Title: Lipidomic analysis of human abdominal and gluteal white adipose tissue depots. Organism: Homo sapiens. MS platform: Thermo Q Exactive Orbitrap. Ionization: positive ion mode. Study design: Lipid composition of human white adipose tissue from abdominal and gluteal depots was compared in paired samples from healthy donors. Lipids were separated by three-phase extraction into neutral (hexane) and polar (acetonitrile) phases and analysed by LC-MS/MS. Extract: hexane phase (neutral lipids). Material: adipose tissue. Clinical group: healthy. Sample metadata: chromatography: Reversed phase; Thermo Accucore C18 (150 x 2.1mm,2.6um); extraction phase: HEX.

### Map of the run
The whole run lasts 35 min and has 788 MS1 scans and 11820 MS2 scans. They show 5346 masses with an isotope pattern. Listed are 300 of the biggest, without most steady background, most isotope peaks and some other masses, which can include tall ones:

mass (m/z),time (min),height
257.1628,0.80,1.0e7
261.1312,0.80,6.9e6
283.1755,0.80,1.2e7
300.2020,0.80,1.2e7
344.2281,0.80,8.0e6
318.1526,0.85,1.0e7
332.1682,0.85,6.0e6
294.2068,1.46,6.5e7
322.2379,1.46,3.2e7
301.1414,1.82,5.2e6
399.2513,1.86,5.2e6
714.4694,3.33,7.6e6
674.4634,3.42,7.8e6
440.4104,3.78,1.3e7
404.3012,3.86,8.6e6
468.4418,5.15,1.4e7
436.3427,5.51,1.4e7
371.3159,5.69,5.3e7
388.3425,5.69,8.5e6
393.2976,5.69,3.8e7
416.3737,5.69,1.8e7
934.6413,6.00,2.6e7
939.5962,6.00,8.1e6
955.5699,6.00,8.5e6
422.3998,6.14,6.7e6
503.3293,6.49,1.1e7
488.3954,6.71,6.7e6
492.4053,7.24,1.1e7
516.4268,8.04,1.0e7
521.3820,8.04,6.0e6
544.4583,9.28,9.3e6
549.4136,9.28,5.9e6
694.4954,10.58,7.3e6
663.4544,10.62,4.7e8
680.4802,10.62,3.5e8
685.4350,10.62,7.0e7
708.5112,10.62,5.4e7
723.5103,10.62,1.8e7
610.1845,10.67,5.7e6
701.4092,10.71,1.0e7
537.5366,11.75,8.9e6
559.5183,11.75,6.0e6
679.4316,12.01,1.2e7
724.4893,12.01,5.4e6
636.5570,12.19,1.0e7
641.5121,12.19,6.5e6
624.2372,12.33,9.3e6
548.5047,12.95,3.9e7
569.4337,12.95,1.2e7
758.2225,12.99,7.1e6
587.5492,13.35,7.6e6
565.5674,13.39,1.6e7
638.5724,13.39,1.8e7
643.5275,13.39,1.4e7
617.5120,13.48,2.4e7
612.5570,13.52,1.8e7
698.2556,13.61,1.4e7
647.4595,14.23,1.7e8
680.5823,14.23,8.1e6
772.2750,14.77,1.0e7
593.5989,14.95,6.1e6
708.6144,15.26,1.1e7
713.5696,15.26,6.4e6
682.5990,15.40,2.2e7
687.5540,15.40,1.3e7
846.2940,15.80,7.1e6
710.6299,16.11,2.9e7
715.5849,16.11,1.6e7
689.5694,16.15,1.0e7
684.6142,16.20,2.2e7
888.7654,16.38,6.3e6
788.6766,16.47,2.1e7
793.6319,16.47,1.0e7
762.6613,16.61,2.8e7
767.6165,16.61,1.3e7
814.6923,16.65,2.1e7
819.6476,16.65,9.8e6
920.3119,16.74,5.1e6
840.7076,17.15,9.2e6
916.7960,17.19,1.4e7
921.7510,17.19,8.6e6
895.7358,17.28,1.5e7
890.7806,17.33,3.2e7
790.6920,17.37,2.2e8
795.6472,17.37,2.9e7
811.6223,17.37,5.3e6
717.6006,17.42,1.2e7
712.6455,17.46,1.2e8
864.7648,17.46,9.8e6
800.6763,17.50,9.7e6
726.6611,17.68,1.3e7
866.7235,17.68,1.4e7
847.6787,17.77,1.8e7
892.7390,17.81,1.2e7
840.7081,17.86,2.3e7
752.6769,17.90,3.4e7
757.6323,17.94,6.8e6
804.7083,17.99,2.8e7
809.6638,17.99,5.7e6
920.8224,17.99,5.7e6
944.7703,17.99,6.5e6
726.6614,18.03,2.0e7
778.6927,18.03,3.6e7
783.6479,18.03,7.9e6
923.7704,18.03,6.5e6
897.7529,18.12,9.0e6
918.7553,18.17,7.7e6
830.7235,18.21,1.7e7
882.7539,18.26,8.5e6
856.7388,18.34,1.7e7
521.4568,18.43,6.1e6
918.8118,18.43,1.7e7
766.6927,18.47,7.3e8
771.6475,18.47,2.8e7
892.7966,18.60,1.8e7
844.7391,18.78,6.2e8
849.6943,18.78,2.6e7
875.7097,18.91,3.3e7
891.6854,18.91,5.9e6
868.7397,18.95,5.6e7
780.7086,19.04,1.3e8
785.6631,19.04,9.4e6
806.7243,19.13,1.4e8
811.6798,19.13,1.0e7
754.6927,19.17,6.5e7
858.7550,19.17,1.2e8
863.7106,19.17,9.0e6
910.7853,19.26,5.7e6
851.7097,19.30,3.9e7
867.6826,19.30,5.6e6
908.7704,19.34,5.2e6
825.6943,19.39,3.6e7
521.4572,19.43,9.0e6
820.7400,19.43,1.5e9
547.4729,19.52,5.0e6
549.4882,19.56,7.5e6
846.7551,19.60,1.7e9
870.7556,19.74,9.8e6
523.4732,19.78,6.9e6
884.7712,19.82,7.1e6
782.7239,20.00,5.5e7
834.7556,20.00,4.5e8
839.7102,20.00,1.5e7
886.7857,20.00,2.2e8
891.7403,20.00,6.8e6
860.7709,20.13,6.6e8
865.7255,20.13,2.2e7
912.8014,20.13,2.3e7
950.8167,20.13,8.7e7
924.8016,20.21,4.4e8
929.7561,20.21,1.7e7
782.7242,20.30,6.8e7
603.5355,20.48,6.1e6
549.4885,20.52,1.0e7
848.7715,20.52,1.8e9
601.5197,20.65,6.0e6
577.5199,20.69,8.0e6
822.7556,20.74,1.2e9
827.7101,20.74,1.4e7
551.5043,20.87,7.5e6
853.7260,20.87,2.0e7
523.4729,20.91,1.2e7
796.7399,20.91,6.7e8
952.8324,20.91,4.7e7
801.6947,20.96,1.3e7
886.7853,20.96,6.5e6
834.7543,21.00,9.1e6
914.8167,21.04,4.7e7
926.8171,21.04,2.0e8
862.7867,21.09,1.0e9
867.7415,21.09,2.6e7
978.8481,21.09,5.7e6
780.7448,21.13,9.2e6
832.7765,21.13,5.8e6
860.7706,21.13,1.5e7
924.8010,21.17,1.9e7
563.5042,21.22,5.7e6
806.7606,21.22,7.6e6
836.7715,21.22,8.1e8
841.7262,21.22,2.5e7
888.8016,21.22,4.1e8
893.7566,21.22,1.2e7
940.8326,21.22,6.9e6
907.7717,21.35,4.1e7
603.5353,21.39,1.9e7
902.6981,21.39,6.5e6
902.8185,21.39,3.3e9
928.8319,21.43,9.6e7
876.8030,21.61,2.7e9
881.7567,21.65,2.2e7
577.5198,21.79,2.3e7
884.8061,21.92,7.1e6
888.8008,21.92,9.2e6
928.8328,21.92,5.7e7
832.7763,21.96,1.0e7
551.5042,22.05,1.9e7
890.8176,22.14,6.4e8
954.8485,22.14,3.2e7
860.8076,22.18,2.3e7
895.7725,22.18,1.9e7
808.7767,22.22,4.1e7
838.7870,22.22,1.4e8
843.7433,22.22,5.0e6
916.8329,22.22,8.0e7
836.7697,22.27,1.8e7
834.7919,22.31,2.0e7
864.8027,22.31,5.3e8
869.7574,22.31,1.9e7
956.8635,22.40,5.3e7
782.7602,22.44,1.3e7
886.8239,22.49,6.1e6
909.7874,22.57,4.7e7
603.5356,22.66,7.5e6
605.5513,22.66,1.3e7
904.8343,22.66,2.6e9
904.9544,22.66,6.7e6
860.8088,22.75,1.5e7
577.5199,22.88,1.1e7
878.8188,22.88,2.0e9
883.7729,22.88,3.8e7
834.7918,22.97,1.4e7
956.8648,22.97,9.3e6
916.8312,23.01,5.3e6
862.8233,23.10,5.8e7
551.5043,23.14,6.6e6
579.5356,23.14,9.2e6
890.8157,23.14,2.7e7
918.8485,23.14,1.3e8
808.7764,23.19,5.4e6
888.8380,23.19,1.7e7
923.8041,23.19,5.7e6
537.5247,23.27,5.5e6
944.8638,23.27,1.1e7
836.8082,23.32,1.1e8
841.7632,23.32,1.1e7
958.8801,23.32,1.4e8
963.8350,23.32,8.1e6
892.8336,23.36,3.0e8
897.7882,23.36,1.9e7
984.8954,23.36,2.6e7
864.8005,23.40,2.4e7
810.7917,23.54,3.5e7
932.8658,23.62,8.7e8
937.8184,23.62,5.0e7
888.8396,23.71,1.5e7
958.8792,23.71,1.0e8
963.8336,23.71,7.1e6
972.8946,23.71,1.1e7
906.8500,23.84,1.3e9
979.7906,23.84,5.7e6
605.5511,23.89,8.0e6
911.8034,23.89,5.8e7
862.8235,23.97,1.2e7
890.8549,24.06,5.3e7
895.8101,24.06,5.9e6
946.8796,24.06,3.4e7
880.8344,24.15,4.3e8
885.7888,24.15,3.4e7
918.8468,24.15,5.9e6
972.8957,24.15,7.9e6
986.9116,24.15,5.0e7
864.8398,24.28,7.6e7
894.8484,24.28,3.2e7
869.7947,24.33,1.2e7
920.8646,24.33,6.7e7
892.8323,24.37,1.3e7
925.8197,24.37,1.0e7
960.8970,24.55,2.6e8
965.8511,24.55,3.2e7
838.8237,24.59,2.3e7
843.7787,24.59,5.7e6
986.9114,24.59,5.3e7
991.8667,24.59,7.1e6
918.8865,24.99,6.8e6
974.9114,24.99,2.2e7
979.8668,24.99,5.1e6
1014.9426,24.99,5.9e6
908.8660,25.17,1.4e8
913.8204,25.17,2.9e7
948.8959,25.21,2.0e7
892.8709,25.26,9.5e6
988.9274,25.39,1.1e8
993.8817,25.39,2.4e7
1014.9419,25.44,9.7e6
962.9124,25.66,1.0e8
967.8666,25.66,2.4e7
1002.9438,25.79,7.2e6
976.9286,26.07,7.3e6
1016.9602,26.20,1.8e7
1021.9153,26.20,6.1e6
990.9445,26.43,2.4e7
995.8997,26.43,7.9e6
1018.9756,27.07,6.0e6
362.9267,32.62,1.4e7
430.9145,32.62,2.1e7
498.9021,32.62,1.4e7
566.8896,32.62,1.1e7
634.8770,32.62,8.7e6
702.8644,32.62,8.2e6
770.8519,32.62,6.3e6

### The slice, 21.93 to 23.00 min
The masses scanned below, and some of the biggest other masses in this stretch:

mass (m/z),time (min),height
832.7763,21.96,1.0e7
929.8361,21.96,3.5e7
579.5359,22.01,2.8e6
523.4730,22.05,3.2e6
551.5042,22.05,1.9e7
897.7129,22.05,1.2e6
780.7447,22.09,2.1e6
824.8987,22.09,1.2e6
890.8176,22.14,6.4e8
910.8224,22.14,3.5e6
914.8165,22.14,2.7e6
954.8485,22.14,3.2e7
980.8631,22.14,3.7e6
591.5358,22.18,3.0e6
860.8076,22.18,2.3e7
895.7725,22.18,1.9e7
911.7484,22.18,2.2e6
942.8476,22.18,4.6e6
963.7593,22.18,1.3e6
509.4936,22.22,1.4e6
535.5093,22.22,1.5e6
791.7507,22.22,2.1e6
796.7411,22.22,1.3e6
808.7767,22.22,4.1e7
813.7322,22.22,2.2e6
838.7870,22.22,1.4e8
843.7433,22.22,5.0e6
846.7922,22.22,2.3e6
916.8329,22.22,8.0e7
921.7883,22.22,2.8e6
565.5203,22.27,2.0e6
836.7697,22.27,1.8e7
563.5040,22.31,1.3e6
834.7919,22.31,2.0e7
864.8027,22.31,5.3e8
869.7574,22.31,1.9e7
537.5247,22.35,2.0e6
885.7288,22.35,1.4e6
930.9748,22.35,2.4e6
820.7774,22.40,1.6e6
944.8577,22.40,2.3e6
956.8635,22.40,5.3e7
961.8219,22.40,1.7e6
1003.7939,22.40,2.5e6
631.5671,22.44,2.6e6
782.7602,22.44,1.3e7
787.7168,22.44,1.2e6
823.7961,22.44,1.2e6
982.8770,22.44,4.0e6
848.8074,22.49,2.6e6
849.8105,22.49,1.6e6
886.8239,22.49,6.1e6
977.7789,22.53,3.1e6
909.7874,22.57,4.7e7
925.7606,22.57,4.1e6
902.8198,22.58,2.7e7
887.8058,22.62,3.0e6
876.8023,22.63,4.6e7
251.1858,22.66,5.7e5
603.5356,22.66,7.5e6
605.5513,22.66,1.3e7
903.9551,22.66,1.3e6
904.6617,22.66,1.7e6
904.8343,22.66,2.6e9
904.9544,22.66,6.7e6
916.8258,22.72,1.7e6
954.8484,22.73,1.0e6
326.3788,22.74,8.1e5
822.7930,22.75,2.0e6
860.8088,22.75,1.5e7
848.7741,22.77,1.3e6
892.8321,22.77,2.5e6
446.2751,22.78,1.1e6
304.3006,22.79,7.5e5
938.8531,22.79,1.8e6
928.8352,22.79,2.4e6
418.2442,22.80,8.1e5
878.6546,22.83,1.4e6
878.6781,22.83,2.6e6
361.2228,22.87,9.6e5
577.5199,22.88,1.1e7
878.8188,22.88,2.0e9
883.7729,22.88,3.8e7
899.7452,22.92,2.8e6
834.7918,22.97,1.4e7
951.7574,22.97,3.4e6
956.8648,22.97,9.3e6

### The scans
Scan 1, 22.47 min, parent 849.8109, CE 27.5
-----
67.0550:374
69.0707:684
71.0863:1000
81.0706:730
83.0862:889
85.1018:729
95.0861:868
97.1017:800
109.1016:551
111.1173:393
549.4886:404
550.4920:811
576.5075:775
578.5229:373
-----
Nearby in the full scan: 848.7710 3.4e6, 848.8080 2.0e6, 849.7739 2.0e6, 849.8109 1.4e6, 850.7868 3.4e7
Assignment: Tentative composition C54H106NO5+. The spectrum may be mixed.

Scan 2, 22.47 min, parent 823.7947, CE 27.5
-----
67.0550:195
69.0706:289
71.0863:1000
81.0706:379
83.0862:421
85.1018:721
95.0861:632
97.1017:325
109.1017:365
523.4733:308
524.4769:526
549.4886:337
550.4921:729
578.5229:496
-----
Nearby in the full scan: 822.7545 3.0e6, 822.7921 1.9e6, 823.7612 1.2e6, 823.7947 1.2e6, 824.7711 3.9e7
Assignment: Fragments with one fitting formula: 109.1017 C8H13+, 97.1017 C7H13+, 95.0861 C7H11+, 85.1018 C6H13+, 83.0862 C6H11+, 81.0706 C6H9+, 71.0863 C5H11+, 69.0706 C5H9+, 67.0550 C5H7+.

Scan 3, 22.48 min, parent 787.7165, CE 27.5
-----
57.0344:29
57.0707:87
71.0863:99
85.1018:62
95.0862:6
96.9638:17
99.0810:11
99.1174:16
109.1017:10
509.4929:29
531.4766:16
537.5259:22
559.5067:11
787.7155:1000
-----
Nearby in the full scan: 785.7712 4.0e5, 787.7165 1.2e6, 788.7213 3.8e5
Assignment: Tentative composition C49H96NaO5+.
Peak assignments:
  787.7155 = C49H96NaO5+ (precursor)
  559.5067 = C35H68NaO3+
  537.5259 = C35H69O3+
  531.4766 = C33H64NaO3+
  109.1017 = C8H13+
  99.1174 = C7H15+
  99.0810 = C6H11O+
  95.0862 = C7H11+
  85.1018 = C6H13+
  71.0863 = C5H11+
  57.0707 = C4H9+
  57.0344 = C3H5O+

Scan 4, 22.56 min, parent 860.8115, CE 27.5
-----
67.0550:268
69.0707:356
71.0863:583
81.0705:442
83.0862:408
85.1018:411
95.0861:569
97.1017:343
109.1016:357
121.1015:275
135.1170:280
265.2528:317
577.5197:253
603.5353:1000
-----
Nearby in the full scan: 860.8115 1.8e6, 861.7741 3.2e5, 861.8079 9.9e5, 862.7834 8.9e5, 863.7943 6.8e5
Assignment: Ion C55H106NO5+, likely [M+NH4]+ of C55H102O5; structure open.
Peak assignments:
  603.5353 = C39H71O4+
  577.5197 = C37H69O4+
  109.1016 = C8H13+
  97.1017 = C7H13+
  95.0861 = C7H11+
  85.1018 = C6H13+
  83.0862 = C6H11+
  81.0705 = C6H9+
  71.0863 = C5H11+
  69.0707 = C5H9+
  67.0550 = C5H7+

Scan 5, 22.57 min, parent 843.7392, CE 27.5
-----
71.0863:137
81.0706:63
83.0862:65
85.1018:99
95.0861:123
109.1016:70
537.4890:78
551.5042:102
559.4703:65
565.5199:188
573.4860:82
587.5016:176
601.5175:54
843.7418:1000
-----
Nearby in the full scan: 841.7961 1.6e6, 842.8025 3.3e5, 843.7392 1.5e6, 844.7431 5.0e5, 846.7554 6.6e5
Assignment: Tentative composition C52H100NaO6+.
Peak assignments:
  843.7418 = C52H100NaO6+ (precursor)
  601.5175 = C37H70NaO4+
  587.5016 = C36H68NaO4+
  573.4860 = C35H66NaO4+
  559.4703 = C34H64NaO4+
  109.1016 = C8H13+
  95.0861 = C7H11+
  85.1018 = C6H13+
  83.0862 = C6H11+
  81.0706 = C6H9+
  71.0863 = C5H11+

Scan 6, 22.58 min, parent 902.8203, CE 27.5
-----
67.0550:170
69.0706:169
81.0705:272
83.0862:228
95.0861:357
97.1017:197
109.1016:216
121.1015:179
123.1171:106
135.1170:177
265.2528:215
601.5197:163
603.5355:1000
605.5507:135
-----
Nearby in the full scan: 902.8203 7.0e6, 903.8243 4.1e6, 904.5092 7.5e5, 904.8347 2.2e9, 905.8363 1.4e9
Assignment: Lipid: TG 54:3 (C57H104O6, [M+NH4]+). Only the total of carbons and double bonds is known.
Peak assignments:
  603.5355 = C39H71O4+
  601.5197 = C39H69O4+
  265.2528 = C18H33O+
  109.1016 = C8H13+
  97.1017 = C7H13+
  95.0861 = C7H11+
  83.0862 = C6H11+
  81.0705 = C6H9+
  69.0706 = C5H9+
  67.0550 = C5H7+

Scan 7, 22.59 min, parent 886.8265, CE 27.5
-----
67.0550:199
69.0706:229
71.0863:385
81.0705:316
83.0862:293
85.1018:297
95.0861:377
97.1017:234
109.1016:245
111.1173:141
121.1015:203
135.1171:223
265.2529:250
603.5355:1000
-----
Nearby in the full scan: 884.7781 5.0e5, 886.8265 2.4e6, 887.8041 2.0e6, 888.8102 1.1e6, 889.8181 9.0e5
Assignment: The ion is C57H108NO5+. This ion alone may not settle the call.
Peak assignments:
  603.5355 = C39H71O4+
  265.2529 = C18H33O+
  111.1173 = C8H15+
  109.1016 = C8H13+
  97.1017 = C7H13+
  95.0861 = C7H11+
  85.1018 = C6H13+
  83.0862 = C6H11+
  81.0705 = C6H9+
  71.0863 = C5H11+
  69.0706 = C5H9+
  67.0550 = C5H7+

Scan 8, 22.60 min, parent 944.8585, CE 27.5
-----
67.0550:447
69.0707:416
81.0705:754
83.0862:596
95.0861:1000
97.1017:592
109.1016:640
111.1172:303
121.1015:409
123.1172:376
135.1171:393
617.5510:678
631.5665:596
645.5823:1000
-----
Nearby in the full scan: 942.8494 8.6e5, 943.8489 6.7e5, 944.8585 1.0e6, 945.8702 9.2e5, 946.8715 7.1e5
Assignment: Tentative composition C60H112NO6+.

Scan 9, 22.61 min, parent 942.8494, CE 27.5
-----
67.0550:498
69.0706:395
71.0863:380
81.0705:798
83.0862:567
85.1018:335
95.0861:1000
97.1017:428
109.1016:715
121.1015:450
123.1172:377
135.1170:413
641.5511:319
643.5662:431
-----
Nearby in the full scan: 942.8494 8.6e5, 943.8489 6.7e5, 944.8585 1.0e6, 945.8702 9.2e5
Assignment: triacylglycerol; TG 57:4; C60H108O6; [M+NH4]+. Sum composition; the individual chains are not resolved.
Peak assignments:
  641.5511 = C42H73O4+
  109.1016 = C8H13+
  97.1017 = C7H13+
  95.0861 = C7H11+
  85.1018 = C6H13+
  83.0862 = C6H11+
  81.0705 = C6H9+
  71.0863 = C5H11+
  69.0706 = C5H9+
  67.0550 = C5H7+

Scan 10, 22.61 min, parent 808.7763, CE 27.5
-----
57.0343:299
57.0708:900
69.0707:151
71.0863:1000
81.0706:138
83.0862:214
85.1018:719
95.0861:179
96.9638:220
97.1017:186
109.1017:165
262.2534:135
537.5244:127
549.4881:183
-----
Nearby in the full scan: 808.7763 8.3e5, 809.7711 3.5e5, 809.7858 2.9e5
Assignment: Ion C51H102NO5+, likely [M+NH4]+ of C51H98O5; structure open.
Peak assignments:
  262.2534 = C18H32N+
  109.1017 = C8H13+
  97.1017 = C7H13+
  95.0861 = C7H11+
  85.1018 = C6H13+
  83.0862 = C6H11+
  81.0706 = C6H9+
  71.0863 = C5H11+
  69.0707 = C5H9+
  57.0708 = C4H9+
  57.0343 = C3H5O+

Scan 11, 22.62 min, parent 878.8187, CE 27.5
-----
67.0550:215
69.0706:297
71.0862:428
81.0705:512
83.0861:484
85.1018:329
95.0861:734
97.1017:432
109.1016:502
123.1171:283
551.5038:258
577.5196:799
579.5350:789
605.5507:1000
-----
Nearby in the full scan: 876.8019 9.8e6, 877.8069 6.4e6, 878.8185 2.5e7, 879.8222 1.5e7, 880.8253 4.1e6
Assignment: Lipid: TG 52:1 (C55H104O6, [M+NH4]+).
Peak assignments:
  577.5196 = C37H69O4+
  551.5038 = C35H67O4+
  109.1016 = C8H13+
  97.1017 = C7H13+
  95.0861 = C7H11+
  85.1018 = C6H13+
  83.0861 = C6H11+
  81.0705 = C6H9+
  71.0862 = C5H11+
  69.0706 = C5H9+
  67.0550 = C5H7+

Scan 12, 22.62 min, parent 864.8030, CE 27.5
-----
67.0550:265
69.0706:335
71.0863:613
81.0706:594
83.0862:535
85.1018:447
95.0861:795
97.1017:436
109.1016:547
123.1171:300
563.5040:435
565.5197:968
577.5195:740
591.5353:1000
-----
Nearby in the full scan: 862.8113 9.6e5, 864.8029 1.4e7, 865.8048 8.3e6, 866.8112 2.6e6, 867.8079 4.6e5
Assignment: Lipid: TG 51:1 (C54H102O6, [M+NH4]+).
Peak assignments:
  591.5353 = C38H71O4+
  565.5197 = C36H69O4+
  563.5040 = C36H67O4+
  109.1016 = C8H13+
  97.1017 = C7H13+
  95.0861 = C7H11+
  85.1018 = C6H13+
  83.0862 = C6H11+
  81.0706 = C6H9+
  71.0863 = C5H11+
  69.0706 = C5H9+
  67.0550 = C5H7+

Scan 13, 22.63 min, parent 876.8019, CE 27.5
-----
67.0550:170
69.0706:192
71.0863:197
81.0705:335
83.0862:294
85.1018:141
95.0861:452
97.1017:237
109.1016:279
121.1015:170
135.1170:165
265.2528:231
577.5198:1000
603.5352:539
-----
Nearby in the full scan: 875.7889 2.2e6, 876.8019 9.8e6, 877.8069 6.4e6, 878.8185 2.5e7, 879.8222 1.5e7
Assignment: Level 3: TG 52:2 | C55H102O6 | [M+NH4]+.
Peak assignments:
  603.5352 = C39H71O4+
  577.5198 = C37H69O4+
  265.2528 = C18H33O+
  109.1016 = C8H13+
  97.1017 = C7H13+
  95.0861 = C7H11+
  85.1018 = C6H13+
  83.0862 = C6H11+
  81.0705 = C6H9+
  71.0863 = C5H11+
  69.0706 = C5H9+
  67.0550 = C5H7+

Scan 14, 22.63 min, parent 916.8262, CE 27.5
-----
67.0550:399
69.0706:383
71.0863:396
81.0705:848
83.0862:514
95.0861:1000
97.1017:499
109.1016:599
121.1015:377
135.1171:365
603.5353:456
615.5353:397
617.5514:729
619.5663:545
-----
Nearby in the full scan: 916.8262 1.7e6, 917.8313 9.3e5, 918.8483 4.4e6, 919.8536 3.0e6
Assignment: Fragments with one fitting formula: 109.1016 C8H13+, 97.1017 C7H13+, 95.0861 C7H11+, 83.0862 C6H11+, 81.0705 C6H9+, 71.0863 C5H11+, 69.0706 C5H9+, 67.0550 C5H7+.

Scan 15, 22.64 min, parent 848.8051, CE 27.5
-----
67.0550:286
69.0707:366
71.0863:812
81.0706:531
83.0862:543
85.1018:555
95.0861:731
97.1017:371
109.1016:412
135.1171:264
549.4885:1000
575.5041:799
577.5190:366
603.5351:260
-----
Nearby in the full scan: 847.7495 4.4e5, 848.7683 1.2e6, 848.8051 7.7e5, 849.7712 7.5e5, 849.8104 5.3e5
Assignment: Tentative composition C54H106NO5+. The spectrum may be mixed.
Peak assignments:
  549.4885 = C35H65O4+
  109.1016 = C8H13+
  97.1017 = C7H13+
  95.0861 = C7H11+
  85.1018 = C6H13+
  83.0862 = C6H11+
  81.0706 = C6H9+
  71.0863 = C5H11+
  69.0707 = C5H9+
  67.0550 = C5H7+

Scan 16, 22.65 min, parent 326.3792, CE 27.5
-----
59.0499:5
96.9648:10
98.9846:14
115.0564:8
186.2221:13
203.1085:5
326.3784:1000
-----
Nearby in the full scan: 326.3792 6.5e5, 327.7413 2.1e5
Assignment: Tentative composition C22H48N+.

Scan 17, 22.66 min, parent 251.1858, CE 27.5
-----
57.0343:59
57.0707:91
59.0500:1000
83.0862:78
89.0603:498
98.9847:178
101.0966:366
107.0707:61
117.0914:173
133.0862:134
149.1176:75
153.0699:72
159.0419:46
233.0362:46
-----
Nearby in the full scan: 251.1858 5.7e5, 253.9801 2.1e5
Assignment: Ion C12H27O5+, likely [M+H]+ of C12H26O5; structure open.
Peak assignments:
  133.0862 = C6H13O3+ (C6H14O2 lost)
  117.0914 = C6H13O2+ (C6H14O3 lost)
  107.0707 = C4H11O3+ (C8H16O2 lost)
  101.0966 = C6H13O+ (C6H14O4 lost)
  89.0603 = C4H9O2+ (C8H18O3 lost)
  83.0862 = C6H11+
  59.0500 = C3H7O+ (C9H20O4 lost)
  57.0707 = C4H9+ (C8H18O5 lost)
  57.0343 = C3H5O+

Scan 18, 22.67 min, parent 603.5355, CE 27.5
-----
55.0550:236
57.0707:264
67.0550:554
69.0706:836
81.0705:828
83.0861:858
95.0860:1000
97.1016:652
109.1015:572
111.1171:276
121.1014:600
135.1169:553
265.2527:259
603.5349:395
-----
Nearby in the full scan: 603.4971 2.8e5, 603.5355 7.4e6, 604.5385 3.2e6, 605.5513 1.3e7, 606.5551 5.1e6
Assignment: The ion is C39H71O4+. Likely class: Glycerolipids.
Peak assignments:
  603.5349 = C39H71O4+ (precursor)
  111.1171 = C8H15+
  109.1015 = C8H13+
  97.1016 = C7H13+
  95.0860 = C7H11+
  83.0861 = C6H11+
  81.0705 = C6H9+
  69.0706 = C5H9+
  67.0550 = C5H7+
  57.0707 = C4H9+
  55.0550 = C4H7+

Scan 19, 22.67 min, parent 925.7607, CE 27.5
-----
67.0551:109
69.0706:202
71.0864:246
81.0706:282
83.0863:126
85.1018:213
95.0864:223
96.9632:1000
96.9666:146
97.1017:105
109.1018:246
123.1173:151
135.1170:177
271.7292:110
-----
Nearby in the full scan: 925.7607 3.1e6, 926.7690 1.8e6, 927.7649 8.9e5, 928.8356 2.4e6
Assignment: The ion is C57H106KO6+. Likely class: Glycerolipids. This ion alone may not settle the call.
Peak assignments:
  109.1018 = C8H13+
  97.1017 = C7H13+
  95.0864 = C7H11+
  85.1018 = C6H13+
  83.0863 = C6H11+
  81.0706 = C6H9+
  71.0864 = C5H11+
  69.0706 = C5H9+
  67.0551 = C5H7+

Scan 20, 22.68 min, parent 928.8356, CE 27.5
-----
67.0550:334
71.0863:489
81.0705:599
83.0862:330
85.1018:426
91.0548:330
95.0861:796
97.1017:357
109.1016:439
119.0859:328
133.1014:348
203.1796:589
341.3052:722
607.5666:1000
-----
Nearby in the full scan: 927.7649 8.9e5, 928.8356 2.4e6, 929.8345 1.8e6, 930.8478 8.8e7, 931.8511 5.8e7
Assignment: triacylglycerol; TG 56:4; C59H106O6; [M+NH4]+.
Peak assignments:
  607.5666 = C39H75O4+
  203.1796 = C15H23+
  133.1014 = C10H13+
  119.0859 = C9H11+
  109.1016 = C8H13+
  97.1017 = C7H13+
  95.0861 = C7H11+
  91.0548 = C7H7+
  85.1018 = C6H13+
  83.0862 = C6H11+
  81.0705 = C6H9+
  71.0863 = C5H11+
  67.0550 = C5H7+

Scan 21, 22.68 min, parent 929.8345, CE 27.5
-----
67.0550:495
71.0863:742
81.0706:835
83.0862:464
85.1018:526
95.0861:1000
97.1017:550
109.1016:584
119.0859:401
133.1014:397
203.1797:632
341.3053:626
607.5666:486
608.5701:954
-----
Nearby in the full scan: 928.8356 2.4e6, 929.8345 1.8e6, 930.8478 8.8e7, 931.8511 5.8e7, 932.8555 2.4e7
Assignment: Tentative composition C59H110NO6+.

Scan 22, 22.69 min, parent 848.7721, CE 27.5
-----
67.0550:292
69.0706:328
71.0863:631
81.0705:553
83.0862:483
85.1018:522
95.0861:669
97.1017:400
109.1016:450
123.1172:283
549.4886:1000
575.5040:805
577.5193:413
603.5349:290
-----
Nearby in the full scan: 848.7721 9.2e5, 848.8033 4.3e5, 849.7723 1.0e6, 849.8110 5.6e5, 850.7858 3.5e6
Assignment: [M+NH4]+ of TG 50:2, C53H98O6 (rule-based lipid annotation). Only the total of carbons and double bonds is known.
Peak assignments:
  575.5040 = C37H67O4+
  549.4886 = C35H65O4+
  109.1016 = C8H13+
  97.1017 = C7H13+
  95.0861 = C7H11+
  85.1018 = C6H13+
  83.0862 = C6H11+
  81.0705 = C6H9+
  71.0863 = C5H11+
  69.0706 = C5H9+
  67.0550 = C5H7+

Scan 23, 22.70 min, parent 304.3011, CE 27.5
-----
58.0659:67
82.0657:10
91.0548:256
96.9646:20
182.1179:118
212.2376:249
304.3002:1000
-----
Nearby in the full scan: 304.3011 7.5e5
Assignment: Benzododecinium, CCCCCCCCCCCC[N+](C)(C)Cc1ccccc1 or a close isomer (C21H38N, [M]+). Likely class: Benzene and substituted derivatives.
Peak assignments:
  304.3002 = C21H38N+ (precursor)
  212.2376 = C14H30N+ (C7H8 lost)
  91.0548 = C7H7+
  82.0657 = C5H8N+
  58.0659 = C3H8N+

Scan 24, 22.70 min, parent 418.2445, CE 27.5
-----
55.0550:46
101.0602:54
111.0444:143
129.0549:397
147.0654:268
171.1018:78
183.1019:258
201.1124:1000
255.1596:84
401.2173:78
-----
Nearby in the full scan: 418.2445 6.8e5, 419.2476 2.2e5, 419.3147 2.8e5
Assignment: Formula C20H32O8, ion [M+NH4]+. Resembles (AA-BD)2 cylic (O=C1CCCCC(=O)OCCCCOC(=O)CCCCC(=O)OCCCCO1) but not peak for peak; possibly an isomer.
Peak assignments:
  401.2173 = C20H33O8+ (NH3 lost)
  255.1596 = C14H23O4+ (C6H13NO4 lost)
  201.1124 = C10H17O4+
  183.1019 = C10H15O3+
  147.0654 = C6H11O4+
  129.0549 = C6H9O3+
  111.0444 = C6H7O2+
  101.0602 = C5H9O2+
  55.0550 = C4H7+

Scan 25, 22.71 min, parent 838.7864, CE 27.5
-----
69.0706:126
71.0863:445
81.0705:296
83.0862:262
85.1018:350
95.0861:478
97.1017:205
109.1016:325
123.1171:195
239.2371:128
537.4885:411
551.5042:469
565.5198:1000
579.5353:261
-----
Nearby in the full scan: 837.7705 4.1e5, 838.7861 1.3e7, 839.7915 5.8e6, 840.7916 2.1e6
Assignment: Lipid: TG 49:0 (C52H100O6, [M+NH4]+).
Peak assignments:
  579.5353 = C37H71O4+
  565.5198 = C36H69O4+
  551.5042 = C35H67O4+
  537.4885 = C34H65O4+
  239.2371 = C16H31O+
  109.1016 = C8H13+
  97.1017 = C7H13+
  95.0861 = C7H11+
  85.1018 = C6H13+
  83.0862 = C6H11+
  81.0705 = C6H9+
  71.0863 = C5H11+
  69.0706 = C5H9+

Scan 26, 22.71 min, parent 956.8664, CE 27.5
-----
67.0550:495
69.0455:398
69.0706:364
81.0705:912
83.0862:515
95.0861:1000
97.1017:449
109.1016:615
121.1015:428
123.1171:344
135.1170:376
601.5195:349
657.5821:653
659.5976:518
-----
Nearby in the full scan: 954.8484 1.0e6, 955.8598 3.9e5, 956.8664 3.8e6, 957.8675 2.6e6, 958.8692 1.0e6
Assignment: Lipid: TG 58:4 (C61H110O6, [M+NH4]+). Sum composition; the individual chains are not resolved.
Peak assignments:
  601.5195 = C39H69O4+
  109.1016 = C8H13+
  97.1017 = C7H13+
  95.0861 = C7H11+
  83.0862 = C6H11+
  81.0705 = C6H9+
  69.0706 = C5H9+
  67.0550 = C5H7+

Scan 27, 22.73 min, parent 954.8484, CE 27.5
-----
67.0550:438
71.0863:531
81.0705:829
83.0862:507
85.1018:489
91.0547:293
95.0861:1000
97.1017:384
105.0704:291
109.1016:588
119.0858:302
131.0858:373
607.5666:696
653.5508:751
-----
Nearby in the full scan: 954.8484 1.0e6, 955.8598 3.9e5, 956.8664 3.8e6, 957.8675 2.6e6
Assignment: triacylglycerol; TG 58:5; C61H108O6; [M+NH4]+.
Peak assignments:
  607.5666 = C39H75O4+
  131.0858 = C10H11+
  119.0858 = C9H11+
  109.1016 = C8H13+
  105.0704 = C8H9+
  97.1017 = C7H13+
  95.0861 = C7H11+
  91.0547 = C7H7+
  85.1018 = C6H13+
  83.0862 = C6H11+
  81.0705 = C6H9+
  71.0863 = C5H11+
  67.0550 = C5H7+

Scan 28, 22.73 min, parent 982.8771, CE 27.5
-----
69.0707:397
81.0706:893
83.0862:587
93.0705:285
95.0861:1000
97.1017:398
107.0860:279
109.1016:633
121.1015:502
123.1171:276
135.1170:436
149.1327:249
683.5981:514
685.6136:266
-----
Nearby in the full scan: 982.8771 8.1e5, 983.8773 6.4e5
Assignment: [M+NH4]+ of TG 60:5, C63H112O6 (rule-based lipid annotation). Only the total of carbons and double bonds is known.
Peak assignments:
  685.6136 = C45H81O4+
  683.5981 = C45H79O4+
  109.1016 = C8H13+
  107.0860 = C8H11+
  97.1017 = C7H13+
  95.0861 = C7H11+
  93.0705 = C7H9+
  83.0862 = C6H11+
  81.0706 = C6H9+
  69.0707 = C5H9+

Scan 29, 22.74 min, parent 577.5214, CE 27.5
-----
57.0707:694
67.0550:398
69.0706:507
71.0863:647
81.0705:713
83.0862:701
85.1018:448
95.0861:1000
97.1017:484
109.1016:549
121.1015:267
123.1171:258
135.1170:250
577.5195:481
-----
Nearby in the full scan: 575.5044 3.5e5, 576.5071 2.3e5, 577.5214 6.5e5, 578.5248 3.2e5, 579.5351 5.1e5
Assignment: Appears at about the same time as scan 11, whose fragments include this mass, so it may be a piece formed before the scan. Going by this scan only: The ion is C37H69O4+. Likely class: Glycerolipids.
Peak assignments:
  577.5195 = C37H69O4+ (precursor)
  109.1016 = C8H13+
  97.1017 = C7H13+
  95.0861 = C7H11+
  85.1018 = C6H13+
  83.0862 = C6H11+
  81.0705 = C6H9+
  71.0863 = C5H11+
  69.0706 = C5H9+
  67.0550 = C5H7+
  57.0707 = C4H9+

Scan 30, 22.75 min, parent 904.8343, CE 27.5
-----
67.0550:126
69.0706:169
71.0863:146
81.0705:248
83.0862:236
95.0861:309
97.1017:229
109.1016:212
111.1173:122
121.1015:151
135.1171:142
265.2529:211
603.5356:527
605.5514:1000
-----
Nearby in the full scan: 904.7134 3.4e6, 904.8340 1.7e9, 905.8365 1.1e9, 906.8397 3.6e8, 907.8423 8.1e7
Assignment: Comes out with scan 19, and together they fit one molecule, C57H106O6, as [M+K]+ there and [M+NH4]+ here. Level 3: TG 54:2 | C57H106O6 | [M+NH4]+.
Peak assignments:
  605.5514 = C39H73O4+
  603.5356 = C39H71O4+
  265.2529 = C18H33O+
  111.1173 = C8H15+
  109.1016 = C8H13+
  97.1017 = C7H13+
  95.0861 = C7H11+
  83.0862 = C6H11+
  81.0705 = C6H9+
  71.0863 = C5H11+
  69.0706 = C5H9+
  67.0550 = C5H7+

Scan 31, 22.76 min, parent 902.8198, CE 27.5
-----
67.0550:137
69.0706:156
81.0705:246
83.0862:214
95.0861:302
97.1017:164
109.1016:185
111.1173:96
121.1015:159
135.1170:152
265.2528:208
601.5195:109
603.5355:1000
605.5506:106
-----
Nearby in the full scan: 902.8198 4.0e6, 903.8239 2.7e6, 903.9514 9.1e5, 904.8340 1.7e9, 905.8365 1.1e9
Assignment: triacylglycerol; TG 54:3; C57H104O6; [M+NH4]+. Only the total of carbons and double bonds is known.
Peak assignments:
  603.5355 = C39H71O4+
  601.5195 = C39H69O4+
  265.2528 = C18H33O+
  111.1173 = C8H15+
  109.1016 = C8H13+
  97.1017 = C7H13+
  95.0861 = C7H11+
  83.0862 = C6H11+
  81.0705 = C6H9+
  69.0706 = C5H9+
  67.0550 = C5H7+

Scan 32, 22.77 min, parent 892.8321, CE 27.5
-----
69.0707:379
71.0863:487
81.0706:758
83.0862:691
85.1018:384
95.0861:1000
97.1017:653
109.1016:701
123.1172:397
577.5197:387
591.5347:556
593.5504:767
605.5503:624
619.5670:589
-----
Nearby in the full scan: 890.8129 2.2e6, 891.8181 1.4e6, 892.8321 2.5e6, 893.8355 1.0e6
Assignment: [M+NH4]+ of TG 53:1, C56H106O6 (rule-based lipid annotation). Sum composition; the individual chains are not resolved.
Peak assignments:
  619.5670 = C40H75O4+
  577.5197 = C37H69O4+
  109.1016 = C8H13+
  97.1017 = C7H13+
  95.0861 = C7H11+
  85.1018 = C6H13+
  83.0862 = C6H11+
  81.0706 = C6H9+
  71.0863 = C5H11+
  69.0707 = C5H9+

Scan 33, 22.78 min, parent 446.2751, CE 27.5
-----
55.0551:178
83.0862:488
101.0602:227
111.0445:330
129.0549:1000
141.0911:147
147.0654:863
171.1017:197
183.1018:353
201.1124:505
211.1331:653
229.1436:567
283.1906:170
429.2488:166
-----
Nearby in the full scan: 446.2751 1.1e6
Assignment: Ion C22H40NO8+, likely [M+NH4]+ of C22H36O8; structure open.
Peak assignments:
  429.2488 = C22H37O8+ (NH3 lost)
  229.1436 = C12H21O4+
  211.1331 = C12H19O3+
  201.1124 = C10H17O4+
  183.1018 = C10H15O3+
  171.1017 = C9H15O3+
  147.0654 = C6H11O4+
  141.0911 = C8H13O2+
  129.0549 = C6H9O3+
  111.0445 = C6H7O2+
  101.0602 = C5H9O2+
  83.0862 = C6H11+
  55.0551 = C4H7+
Possible structures for C22H36O8 [M+NH4]+ (probability):
  O=C1CCCCC(=O)OCCCCOC(=O)CCCCC(=O)OCCCCCCO1 (in silico) 0.09
  CC1(C)COC(=O)CCCCC(=O)OCC(C)(C)COC(=O)CCCCC(=O)OC1 0.04
  O=C1CCCCCCC(=O)OCCCCOC(=O)CCCCC(=O)OCCCCO1 (in silico) 0.03
  something else 0.84

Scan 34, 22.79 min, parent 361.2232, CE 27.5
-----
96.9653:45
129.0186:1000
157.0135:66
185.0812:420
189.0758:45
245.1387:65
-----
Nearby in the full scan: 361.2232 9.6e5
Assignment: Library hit: Tributyl citrate; C18H32O7; [M+H]+; CCCCOC(=O)CC(O)(CC(=O)OCCCC)C(=O)OCCCC. Belongs to Organic acids and derivatives > Carboxylic acids and derivatives.
Peak assignments:
  185.0812 = C9H13O4+ (C9H20O3 lost)
  157.0135 = C6H5O5+
  129.0186 = C5H5O4+

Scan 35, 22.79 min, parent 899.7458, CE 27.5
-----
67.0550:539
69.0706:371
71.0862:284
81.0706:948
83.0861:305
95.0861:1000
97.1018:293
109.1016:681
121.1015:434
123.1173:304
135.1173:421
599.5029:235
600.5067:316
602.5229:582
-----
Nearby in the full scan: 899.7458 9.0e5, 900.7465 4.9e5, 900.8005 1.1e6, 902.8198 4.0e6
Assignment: Comes out with scan 11, and together they fit one molecule, C55H104O6, as [M+NH4]+ there and [M+K]+ here. That would make the ion C55H104KO6+.
Peak assignments:
  109.1016 = C8H13+
  97.1018 = C7H13+
  95.0861 = C7H11+
  83.0861 = C6H11+
  81.0706 = C6H9+
  71.0862 = C5H11+
  69.0706 = C5H9+
  67.0550 = C5H7+

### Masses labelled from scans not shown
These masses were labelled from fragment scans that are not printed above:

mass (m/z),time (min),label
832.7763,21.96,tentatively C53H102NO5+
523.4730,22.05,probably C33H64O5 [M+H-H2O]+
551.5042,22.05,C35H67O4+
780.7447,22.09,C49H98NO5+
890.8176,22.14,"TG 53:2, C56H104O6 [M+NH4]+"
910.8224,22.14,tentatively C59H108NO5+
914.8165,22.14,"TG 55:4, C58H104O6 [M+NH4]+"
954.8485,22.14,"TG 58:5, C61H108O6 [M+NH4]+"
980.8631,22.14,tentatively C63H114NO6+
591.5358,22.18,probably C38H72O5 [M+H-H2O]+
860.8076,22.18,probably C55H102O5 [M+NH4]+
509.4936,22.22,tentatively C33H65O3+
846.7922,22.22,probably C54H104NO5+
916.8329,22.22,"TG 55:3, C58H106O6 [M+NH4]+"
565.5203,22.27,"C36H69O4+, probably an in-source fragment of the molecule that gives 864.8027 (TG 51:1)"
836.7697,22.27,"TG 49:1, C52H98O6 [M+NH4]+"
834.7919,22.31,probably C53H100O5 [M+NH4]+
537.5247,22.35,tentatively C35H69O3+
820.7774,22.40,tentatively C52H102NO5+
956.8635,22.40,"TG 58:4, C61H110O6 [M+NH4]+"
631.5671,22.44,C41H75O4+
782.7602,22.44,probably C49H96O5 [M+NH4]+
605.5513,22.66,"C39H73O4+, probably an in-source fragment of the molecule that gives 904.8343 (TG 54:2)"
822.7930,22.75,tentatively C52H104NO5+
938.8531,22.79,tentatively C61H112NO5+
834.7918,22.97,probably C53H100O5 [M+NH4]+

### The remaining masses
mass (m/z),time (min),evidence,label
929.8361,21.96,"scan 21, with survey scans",probably an isotope peak of 928.8328
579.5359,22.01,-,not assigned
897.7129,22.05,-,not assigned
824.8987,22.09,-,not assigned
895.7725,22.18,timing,probably [M+Na]+ of the molecule that gives 890.8176 (TG 53:2)
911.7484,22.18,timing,probably [M+K]+ of the molecule that gives 890.8176 (TG 53:2)
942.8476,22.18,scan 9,"TG 57:4, C60H108O6 [M+NH4]+"
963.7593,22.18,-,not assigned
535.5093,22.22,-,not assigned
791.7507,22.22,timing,probably [M+H]+ of the molecule that gives 808.7767 (C51H98O5)
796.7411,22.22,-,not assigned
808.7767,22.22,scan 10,probably C51H98O5 [M+NH4]+
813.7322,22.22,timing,probably [M+Na]+ of the molecule that gives 808.7767 (C51H98O5)
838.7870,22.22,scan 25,"TG 49:0, C52H100O6 [M+NH4]+"
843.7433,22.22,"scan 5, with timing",probably [M+Na]+ of the molecule that gives 838.7870 (TG 49:0)
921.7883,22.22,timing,probably [M+Na]+ of the molecule that gives 916.8329 (TG 55:3)
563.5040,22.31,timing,probably an in-source fragment of the molecule that gives 864.8027 (TG 51:1)
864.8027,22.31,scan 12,"TG 51:1, C54H102O6 [M+NH4]+"
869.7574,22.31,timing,probably [M+Na]+ of the molecule that gives 864.8027 (TG 51:1)
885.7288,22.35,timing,probably [M+K]+ of the molecule that gives 864.8027 (TG 51:1)
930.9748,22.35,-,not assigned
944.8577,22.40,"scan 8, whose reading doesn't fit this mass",not assigned
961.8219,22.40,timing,probably [M+Na]+ of the molecule that gives 956.8635 (TG 58:4)
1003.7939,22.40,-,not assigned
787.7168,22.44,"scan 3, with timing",probably [M+Na]+ of the molecule that gives 782.7602 (C49H96O5)
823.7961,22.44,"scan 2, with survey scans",probably an isotope peak of 822.7921
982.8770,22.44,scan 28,"TG 60:5, C63H112O6 [M+NH4]+"
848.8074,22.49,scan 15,tentatively C54H106NO5+ (the spectrum may be mixed)
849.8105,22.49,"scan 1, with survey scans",probably an isotope peak of 848.8074
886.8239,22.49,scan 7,probably C57H108NO5+
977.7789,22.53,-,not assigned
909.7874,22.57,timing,probably [M+Na]+ of the molecule that gives 904.8343 (TG 54:2)
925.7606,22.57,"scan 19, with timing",probably [M+K]+ of the molecule that gives 904.8343 (TG 54:2)
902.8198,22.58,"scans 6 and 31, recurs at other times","TG 54:3, C57H104O6 [M+NH4]+ (perhaps background, or a peak's tail)"
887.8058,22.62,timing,probably [M+H]+ of the molecule that gives 904.8343 (TG 54:2)
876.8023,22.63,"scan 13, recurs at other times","TG 52:2, C55H102O6 [M+NH4]+ (perhaps background, or a peak's tail)"
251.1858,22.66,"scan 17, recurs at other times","probably C12H26O5 [M+H]+ (perhaps background, or a peak's tail)"
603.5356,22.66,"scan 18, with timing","C39H71O4+, probably an in-source fragment of the molecule that gives 904.8343 (TG 54:2)"
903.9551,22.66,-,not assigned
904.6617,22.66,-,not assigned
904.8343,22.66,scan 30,"TG 54:2, C57H106O6 [M+NH4]+"
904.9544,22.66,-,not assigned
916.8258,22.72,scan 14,not assigned
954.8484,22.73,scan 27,"TG 58:5, C61H108O6 [M+NH4]+"
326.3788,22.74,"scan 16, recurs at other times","tentatively C22H48N+ (perhaps background, or a peak's tail)"
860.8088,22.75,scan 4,probably C55H102O5 [M+NH4]+
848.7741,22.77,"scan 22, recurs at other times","TG 50:2, C53H98O6 [M+NH4]+ (perhaps background, or a peak's tail)"
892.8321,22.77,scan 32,"TG 53:1, C56H106O6 [M+NH4]+"
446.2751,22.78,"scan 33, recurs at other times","probably C22H36O8 [M+NH4]+ (perhaps background, or a peak's tail)"
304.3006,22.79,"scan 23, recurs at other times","Benzododecinium or an isomer, C21H38N [M]+, usually a lab contaminant (perhaps background, or a peak's tail)"
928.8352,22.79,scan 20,"TG 56:4, C59H106O6 [M+NH4]+"
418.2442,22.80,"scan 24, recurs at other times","tentatively (AA-BD)2 cylic or an isomer, C20H32O8 [M+NH4]+, usually a lab contaminant (perhaps background, or a peak's tail)"
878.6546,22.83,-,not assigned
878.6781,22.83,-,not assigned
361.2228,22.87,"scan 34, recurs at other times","putatively Tributyl citrate, C18H32O7 [M+H]+, usually a lab contaminant (perhaps background, or a peak's tail)"
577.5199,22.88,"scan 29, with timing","C37H69O4+, probably an in-source fragment of the molecule that gives 878.8188 (TG 52:1)"
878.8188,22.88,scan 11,"TG 52:1, C55H104O6 [M+NH4]+"
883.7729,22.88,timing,probably [M+Na]+ of the molecule that gives 878.8188 (TG 52:1)
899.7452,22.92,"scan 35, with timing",probably [M+K]+ of the molecule that gives 878.8188 (TG 52:1)
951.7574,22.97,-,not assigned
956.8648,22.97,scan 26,"TG 58:4, C61H110O6 [M+NH4]+"

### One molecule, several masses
- At 22.14 min, 3 masses probably come from one molecule, TG 53:2 (C56H104O6): 890.8176 [M+NH4]+, 895.7725 [M+Na]+ and 911.7484 [M+K]+.
- At 22.22 min, 2 masses probably come from one molecule, TG 49:0 (C52H100O6): 838.7870 [M+NH4]+ and 843.7433 [M+Na]+.
- At 22.22 min, 2 masses probably come from one molecule, TG 55:3 (C58H106O6): 916.8329 [M+NH4]+ and 921.7883 [M+Na]+.
- At 22.22 min, 3 masses probably come from one molecule, C51H98O5: 808.7767 [M+NH4]+, 791.7507 [M+H]+ and 813.7322 [M+Na]+.
- At 22.31 min, 5 masses probably come from one molecule, TG 51:1 (C54H102O6): 864.8027 [M+NH4]+, 869.7574 [M+Na]+, 885.7288 [M+K]+, 563.5040 fragment and 565.5203 fragment.
- At 22.40 min, 2 masses probably come from one molecule, TG 58:4 (C61H110O6): 956.8635 [M+NH4]+ and 961.8219 [M+Na]+.
- At 22.44 min, 2 masses probably come from one molecule, C49H96O5: 782.7602 [M+NH4]+ and 787.7168 [M+Na]+.
- At 22.66 min, 6 masses probably come from one molecule, TG 54:2 (C57H106O6): 904.8343 [M+NH4]+, 887.8058 [M+H]+, 909.7874 [M+Na]+, 925.7606 [M+K]+, 603.5356 fragment and 605.5513 fragment.
- At 22.88 min, 4 masses probably come from one molecule, TG 52:1 (C55H104O6): 878.8188 [M+NH4]+, 883.7729 [M+Na]+, 899.7452 [M+K]+ and 577.5199 fragment.